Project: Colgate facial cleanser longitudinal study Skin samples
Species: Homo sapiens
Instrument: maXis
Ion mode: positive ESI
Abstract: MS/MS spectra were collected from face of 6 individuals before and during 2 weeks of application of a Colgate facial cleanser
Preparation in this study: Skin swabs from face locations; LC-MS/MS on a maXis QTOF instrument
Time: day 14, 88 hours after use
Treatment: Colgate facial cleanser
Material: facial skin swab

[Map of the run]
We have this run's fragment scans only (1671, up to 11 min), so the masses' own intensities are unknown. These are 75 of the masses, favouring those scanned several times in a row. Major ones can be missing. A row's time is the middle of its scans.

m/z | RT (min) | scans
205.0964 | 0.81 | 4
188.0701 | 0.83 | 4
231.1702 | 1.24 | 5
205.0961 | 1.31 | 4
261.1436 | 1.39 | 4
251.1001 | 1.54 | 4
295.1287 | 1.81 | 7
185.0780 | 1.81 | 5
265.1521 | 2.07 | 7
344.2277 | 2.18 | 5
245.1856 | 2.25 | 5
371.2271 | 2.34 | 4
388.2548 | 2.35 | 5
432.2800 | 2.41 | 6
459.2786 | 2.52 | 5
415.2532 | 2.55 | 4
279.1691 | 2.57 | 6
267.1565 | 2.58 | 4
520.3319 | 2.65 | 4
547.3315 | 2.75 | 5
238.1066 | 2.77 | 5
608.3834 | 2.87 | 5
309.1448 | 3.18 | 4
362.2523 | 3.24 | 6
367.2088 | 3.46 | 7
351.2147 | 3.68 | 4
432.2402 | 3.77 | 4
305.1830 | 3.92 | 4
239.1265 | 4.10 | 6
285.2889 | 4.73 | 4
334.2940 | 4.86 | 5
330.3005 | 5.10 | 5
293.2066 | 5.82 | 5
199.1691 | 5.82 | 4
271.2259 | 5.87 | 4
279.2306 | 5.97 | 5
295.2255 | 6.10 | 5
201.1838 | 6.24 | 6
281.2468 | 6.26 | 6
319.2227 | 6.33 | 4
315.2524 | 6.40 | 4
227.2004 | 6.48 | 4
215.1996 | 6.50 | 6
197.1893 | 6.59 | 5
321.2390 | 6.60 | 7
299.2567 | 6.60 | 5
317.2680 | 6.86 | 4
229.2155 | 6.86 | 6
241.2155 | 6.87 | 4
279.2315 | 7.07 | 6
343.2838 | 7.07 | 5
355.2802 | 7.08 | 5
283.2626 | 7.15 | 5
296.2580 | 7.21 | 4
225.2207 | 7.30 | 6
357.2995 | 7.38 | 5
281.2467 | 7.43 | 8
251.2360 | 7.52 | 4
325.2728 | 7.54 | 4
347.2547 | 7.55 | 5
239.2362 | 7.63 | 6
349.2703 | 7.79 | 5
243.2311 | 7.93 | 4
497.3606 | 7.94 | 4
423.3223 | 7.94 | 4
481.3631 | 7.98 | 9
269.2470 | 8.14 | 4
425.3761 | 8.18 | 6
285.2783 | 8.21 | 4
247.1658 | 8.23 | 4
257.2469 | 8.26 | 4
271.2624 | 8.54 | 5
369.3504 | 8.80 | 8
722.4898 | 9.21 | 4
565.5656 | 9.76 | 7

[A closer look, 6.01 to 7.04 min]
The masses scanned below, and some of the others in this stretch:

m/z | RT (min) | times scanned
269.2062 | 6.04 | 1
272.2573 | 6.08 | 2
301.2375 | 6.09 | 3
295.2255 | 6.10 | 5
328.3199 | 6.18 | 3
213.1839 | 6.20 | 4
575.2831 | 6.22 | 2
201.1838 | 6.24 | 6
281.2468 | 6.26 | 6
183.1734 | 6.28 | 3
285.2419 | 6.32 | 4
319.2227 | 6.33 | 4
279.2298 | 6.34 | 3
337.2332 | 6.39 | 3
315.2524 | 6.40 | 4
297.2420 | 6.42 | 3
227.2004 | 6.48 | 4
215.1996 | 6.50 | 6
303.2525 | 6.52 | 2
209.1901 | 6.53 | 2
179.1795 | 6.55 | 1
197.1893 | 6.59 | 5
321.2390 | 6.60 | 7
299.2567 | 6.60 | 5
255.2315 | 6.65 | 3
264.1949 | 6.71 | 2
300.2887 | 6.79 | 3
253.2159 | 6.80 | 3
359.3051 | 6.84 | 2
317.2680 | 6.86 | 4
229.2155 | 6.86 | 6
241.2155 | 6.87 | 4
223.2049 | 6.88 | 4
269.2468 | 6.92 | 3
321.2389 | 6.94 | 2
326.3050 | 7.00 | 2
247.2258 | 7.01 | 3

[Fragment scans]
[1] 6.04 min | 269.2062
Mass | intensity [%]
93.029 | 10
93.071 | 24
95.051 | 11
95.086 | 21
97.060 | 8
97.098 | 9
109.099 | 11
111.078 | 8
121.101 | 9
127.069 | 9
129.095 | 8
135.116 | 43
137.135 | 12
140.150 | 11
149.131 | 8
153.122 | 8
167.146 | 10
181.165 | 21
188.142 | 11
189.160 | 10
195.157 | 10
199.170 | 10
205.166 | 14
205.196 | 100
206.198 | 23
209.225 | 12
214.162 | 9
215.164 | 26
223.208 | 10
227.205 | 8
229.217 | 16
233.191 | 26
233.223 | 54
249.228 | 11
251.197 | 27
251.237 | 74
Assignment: Low-mass fragments fit 135.116 C10H15+, 121.101 C9H13+, 95.086 C7H11+.

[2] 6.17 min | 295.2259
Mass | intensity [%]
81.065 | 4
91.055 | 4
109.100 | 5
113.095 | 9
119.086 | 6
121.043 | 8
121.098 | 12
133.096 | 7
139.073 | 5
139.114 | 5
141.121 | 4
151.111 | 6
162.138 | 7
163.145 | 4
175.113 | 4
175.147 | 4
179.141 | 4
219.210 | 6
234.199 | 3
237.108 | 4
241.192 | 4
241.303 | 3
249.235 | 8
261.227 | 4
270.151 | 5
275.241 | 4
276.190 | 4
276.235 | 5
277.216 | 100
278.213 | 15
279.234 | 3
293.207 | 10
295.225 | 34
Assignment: Composition C18H31O3+; not identified further.
Peak assignments:
91.055 C7H7+
113.095 C7H13O+
119.086 C9H11+
151.111 C10H15O+
175.147 C13H19+
219.210 C16H27+
277.216 C18H29O2+
295.225 C18H31O3+ precursor

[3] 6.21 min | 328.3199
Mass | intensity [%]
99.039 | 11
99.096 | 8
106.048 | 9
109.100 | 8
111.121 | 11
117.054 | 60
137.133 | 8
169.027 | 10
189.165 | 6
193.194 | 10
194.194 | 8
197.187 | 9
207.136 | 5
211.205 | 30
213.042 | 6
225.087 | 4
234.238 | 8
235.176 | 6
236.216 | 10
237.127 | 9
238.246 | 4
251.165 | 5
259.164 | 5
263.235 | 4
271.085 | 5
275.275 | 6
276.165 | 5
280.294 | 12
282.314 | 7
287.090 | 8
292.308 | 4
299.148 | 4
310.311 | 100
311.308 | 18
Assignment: Composition C20H42NO2+; not identified further.
Possible structures for C20H41NO2 [M+H]+ (probability):
0.14 N,N-Dimethylsphingosine, CCCCCCCCCCCCCC=CC(O)C(CO)N(C)C
0.09 2-aminoicosanoic acid, CCCCCCCCCCCCCCCCCCC(N)C(=O)O
0.07 6-(tetradecylamino)hexanoic acid, CCCCCCCCCCCCCCNCCCCCC(=O)O
0.70 not listed
Peak assignments:
109.100 C8H13+
137.133 C10H17+
211.205 C14H27O+
275.275 C20H35+
282.314 C19H40N+
310.311 C20H40NO+

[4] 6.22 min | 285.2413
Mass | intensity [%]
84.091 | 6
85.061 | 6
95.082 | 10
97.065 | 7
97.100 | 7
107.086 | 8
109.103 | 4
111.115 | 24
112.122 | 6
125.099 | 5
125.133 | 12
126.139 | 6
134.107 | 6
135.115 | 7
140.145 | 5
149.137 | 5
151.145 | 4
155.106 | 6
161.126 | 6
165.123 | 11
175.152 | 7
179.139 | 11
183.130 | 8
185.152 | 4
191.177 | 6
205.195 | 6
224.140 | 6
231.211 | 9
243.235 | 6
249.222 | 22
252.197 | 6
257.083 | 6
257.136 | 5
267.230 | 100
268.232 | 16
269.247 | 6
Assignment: Composition C17H33O3+; not identified further.
Peak assignments:
97.065 C6H9O+
97.100 C7H13+
107.086 C8H11+
125.133 C9H17+
155.106 C9H15O2+
185.152 C11H21O2+
205.195 C15H25+
231.211 C17H27+
249.222 C17H29O+
267.230 C17H31O2+

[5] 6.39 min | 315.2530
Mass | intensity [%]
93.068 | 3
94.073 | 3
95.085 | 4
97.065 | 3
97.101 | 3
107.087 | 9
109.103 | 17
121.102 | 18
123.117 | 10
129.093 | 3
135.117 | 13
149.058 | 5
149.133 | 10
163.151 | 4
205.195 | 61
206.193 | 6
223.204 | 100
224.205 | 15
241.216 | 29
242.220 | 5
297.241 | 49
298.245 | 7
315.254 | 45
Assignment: Composition C18H35O4+; not identified further.
Peak assignments:
95.085 C7H11+
123.117 C9H15+
135.117 C10H15+
149.133 C11H17+
205.195 C15H25+
223.204 C15H27O+
241.216 C15H29O2+
297.241 C18H33O3+
315.254 C18H35O4+ precursor

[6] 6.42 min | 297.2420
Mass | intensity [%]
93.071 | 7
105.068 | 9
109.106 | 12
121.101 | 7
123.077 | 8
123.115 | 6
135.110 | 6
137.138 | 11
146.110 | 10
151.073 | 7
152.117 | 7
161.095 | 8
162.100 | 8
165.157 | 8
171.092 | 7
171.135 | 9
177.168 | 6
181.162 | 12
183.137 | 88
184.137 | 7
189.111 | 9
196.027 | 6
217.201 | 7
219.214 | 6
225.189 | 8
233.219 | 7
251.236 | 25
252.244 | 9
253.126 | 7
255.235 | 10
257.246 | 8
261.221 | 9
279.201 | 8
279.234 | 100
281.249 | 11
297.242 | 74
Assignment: Composition C18H33O3+; not identified further.
Peak assignments:
93.071 C7H9+
105.068 C8H9+
121.101 C9H13+
161.095 C11H13O+
183.137 C11H19O2+
251.236 C17H31O+
261.221 C18H29O+
279.234 C18H31O2+
297.242 C18H33O3+ precursor

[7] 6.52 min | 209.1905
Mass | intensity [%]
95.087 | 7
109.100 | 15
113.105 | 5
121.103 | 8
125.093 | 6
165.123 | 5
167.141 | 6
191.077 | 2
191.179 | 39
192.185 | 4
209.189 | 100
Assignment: Composition C14H25O+; not identified further.
Peak assignments:
95.087 C7H11+
109.100 C8H13+
191.179 C14H23+
209.189 C14H25O+ precursor

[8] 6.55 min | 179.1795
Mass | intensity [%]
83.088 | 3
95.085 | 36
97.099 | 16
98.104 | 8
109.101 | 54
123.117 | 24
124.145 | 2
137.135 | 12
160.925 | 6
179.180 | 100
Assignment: Composition C13H23+; not identified further.
Possible structures for C13H22 [M+H]+ (probability):
0.09 3,3a,7,7-tetramethyl-4,5,6,7a-tetrahydro-1H-indene, CC1=CCC2C(C)(C)CCCC12C
0.05 4,4,7-trimethyl-2,3,4a,5,6,8a-hexahydro-1H-naphthalene, CC1=CC2CCCC(C)(C)C2CC1
0.86 not listed
Peak assignments:
95.085 C7H11+
109.101 C8H13+
123.117 C9H15+
179.180 C13H23+ precursor

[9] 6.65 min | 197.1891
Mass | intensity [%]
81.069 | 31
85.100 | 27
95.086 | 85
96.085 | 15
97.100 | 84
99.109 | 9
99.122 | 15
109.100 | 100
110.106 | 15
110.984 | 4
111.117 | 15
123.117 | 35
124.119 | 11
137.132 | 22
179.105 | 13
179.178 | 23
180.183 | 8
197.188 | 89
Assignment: Composition C13H25O+; not identified further.
Peak assignments:
81.069 C6H9+
85.100 C6H13+
95.086 C7H11+
97.100 C7H13+
109.100 C8H13+
111.117 C8H15+
123.117 C9H15+
137.132 C10H17+
179.178 C13H23+
197.188 C13H25O+ precursor

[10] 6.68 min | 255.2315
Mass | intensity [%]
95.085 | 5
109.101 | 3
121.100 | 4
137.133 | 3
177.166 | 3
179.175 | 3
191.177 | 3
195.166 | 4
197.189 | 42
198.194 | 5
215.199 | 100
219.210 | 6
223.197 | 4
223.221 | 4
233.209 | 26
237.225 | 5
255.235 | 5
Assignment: Composition C16H31O2+; not identified further.
Peak assignments:
95.085 C7H11+
197.189 C13H25O+
215.199 C13H27O2+
219.210 C16H27+

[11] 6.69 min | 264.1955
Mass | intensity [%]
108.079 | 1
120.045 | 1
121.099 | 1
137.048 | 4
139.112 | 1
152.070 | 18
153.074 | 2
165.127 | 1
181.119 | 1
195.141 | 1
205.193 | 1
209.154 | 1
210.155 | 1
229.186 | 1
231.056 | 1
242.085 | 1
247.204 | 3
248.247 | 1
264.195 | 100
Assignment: Likely formula C16H25NO2 ([M+H]+, ion C16H26NO2+).
Peak assignments:
120.045 C7H6NO+
152.070 C8H10NO2+
264.195 C16H26NO2+ precursor

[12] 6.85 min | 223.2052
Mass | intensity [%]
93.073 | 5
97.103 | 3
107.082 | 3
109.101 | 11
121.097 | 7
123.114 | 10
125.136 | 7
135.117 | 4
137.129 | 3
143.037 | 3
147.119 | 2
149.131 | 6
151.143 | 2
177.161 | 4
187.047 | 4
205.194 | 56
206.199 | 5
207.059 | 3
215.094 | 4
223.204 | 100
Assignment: Composition C15H27O+; not identified further. A better scan would help confirm this.
Peak assignments:
109.101 C8H13+
135.117 C10H15+
205.194 C15H25+
223.204 C15H27O+ precursor

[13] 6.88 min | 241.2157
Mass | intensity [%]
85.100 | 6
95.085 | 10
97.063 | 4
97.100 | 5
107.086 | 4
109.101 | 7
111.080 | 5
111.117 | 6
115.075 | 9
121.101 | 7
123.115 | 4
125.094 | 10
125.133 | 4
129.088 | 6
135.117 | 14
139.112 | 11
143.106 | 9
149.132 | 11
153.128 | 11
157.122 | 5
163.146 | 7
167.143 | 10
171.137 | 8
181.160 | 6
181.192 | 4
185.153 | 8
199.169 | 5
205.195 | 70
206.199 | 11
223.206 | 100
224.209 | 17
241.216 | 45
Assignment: Likely formula C15H28O2 ([M+H]+, ion C15H29O2+).
Peak assignments:
85.100 C6H13+
95.085 C7H11+
109.101 C8H13+
111.080 C7H11O+
111.117 C8H15+
115.075 C6H11O2+
121.101 C9H13+
125.133 C9H17+
139.112 C9H15O+
143.106 C8H15O2+
153.128 C10H17O+
157.122 C9H17O2+
167.143 C11H19O+
171.137 C10H19O2+
185.153 C11H21O2+
199.169 C12H23O2+
205.195 C15H25+
223.206 C15H27O+
241.216 C15H29O2+ precursor

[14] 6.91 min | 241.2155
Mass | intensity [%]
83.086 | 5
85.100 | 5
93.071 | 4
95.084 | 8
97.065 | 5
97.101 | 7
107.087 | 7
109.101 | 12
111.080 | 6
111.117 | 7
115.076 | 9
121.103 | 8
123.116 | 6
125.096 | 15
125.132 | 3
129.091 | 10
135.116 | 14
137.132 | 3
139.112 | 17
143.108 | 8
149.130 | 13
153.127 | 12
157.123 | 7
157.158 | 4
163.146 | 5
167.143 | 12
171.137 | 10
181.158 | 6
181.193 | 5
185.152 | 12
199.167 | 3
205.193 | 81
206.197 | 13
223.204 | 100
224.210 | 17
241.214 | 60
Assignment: Likely formula C15H28O2 ([M+H]+, ion C15H29O2+).
Peak assignments:
83.086 C6H11+
85.100 C6H13+
97.065 C6H9O+
97.101 C7H13+
109.101 C8H13+
111.080 C7H11O+
111.117 C8H15+
115.076 C6H11O2+
123.116 C9H15+
125.096 C8H13O+
129.091 C7H13O2+
139.112 C9H15O+
153.127 C10H17O+
157.123 C9H17O2+
167.143 C11H19O+
171.137 C10H19O2+
181.158 C12H21O+
181.193 C13H25+
205.193 C15H25+
223.204 C15H27O+
241.214 C15H29O2+ precursor

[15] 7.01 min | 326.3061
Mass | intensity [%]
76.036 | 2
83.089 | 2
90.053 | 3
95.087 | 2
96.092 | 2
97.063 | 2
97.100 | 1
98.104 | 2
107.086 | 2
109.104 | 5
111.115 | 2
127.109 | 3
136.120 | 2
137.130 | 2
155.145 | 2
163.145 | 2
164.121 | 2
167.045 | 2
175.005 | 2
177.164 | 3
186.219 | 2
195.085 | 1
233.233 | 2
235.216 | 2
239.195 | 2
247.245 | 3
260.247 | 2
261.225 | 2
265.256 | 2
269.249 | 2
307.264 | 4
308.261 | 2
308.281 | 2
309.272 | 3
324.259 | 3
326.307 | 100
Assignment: Ion formula probably C20H40NO2+.

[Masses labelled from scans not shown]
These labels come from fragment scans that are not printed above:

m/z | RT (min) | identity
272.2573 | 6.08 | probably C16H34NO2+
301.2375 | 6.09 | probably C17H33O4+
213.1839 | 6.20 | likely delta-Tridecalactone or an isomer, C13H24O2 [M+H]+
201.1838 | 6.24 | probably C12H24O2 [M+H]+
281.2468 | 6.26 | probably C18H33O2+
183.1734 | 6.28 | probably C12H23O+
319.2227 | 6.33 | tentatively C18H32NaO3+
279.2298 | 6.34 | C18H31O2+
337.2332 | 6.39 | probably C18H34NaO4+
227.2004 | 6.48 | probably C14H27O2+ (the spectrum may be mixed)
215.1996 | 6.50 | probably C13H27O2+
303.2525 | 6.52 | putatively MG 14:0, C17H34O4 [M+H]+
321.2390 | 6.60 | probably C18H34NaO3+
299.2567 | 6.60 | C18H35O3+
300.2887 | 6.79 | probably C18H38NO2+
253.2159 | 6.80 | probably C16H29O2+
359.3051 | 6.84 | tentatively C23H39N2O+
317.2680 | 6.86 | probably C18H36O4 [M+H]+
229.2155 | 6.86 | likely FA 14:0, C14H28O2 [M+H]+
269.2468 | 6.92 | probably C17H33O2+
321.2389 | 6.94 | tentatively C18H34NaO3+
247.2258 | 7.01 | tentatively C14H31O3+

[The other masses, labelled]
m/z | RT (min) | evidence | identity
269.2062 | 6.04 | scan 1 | unassigned
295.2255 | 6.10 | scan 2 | C18H31O3+
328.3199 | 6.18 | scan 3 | C20H42NO2+
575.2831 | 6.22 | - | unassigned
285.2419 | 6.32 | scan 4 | C17H33O3+
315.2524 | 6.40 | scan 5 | C18H35O4+
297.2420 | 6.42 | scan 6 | C18H33O3+
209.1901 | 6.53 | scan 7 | C14H25O+
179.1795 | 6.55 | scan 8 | C13H23+
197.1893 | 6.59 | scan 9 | C13H25O+
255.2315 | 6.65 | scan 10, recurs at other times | C16H31O2+ (perhaps background, or a peak's tail)
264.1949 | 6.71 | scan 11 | probably C16H25NO2 [M+H]+
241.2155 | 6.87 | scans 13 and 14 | probably C15H28O2 [M+H]+
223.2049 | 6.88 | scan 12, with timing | probably [M+H-H2O]+ of the molecule that gives 241.2155 (C15H28O2)
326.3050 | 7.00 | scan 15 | tentatively C20H40NO2+

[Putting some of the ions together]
- At 6.87 min, 2 masses probably come from one molecule, C15H28O2: 241.2155 [M+H]+ and 223.2049 [M+H-H2O]+.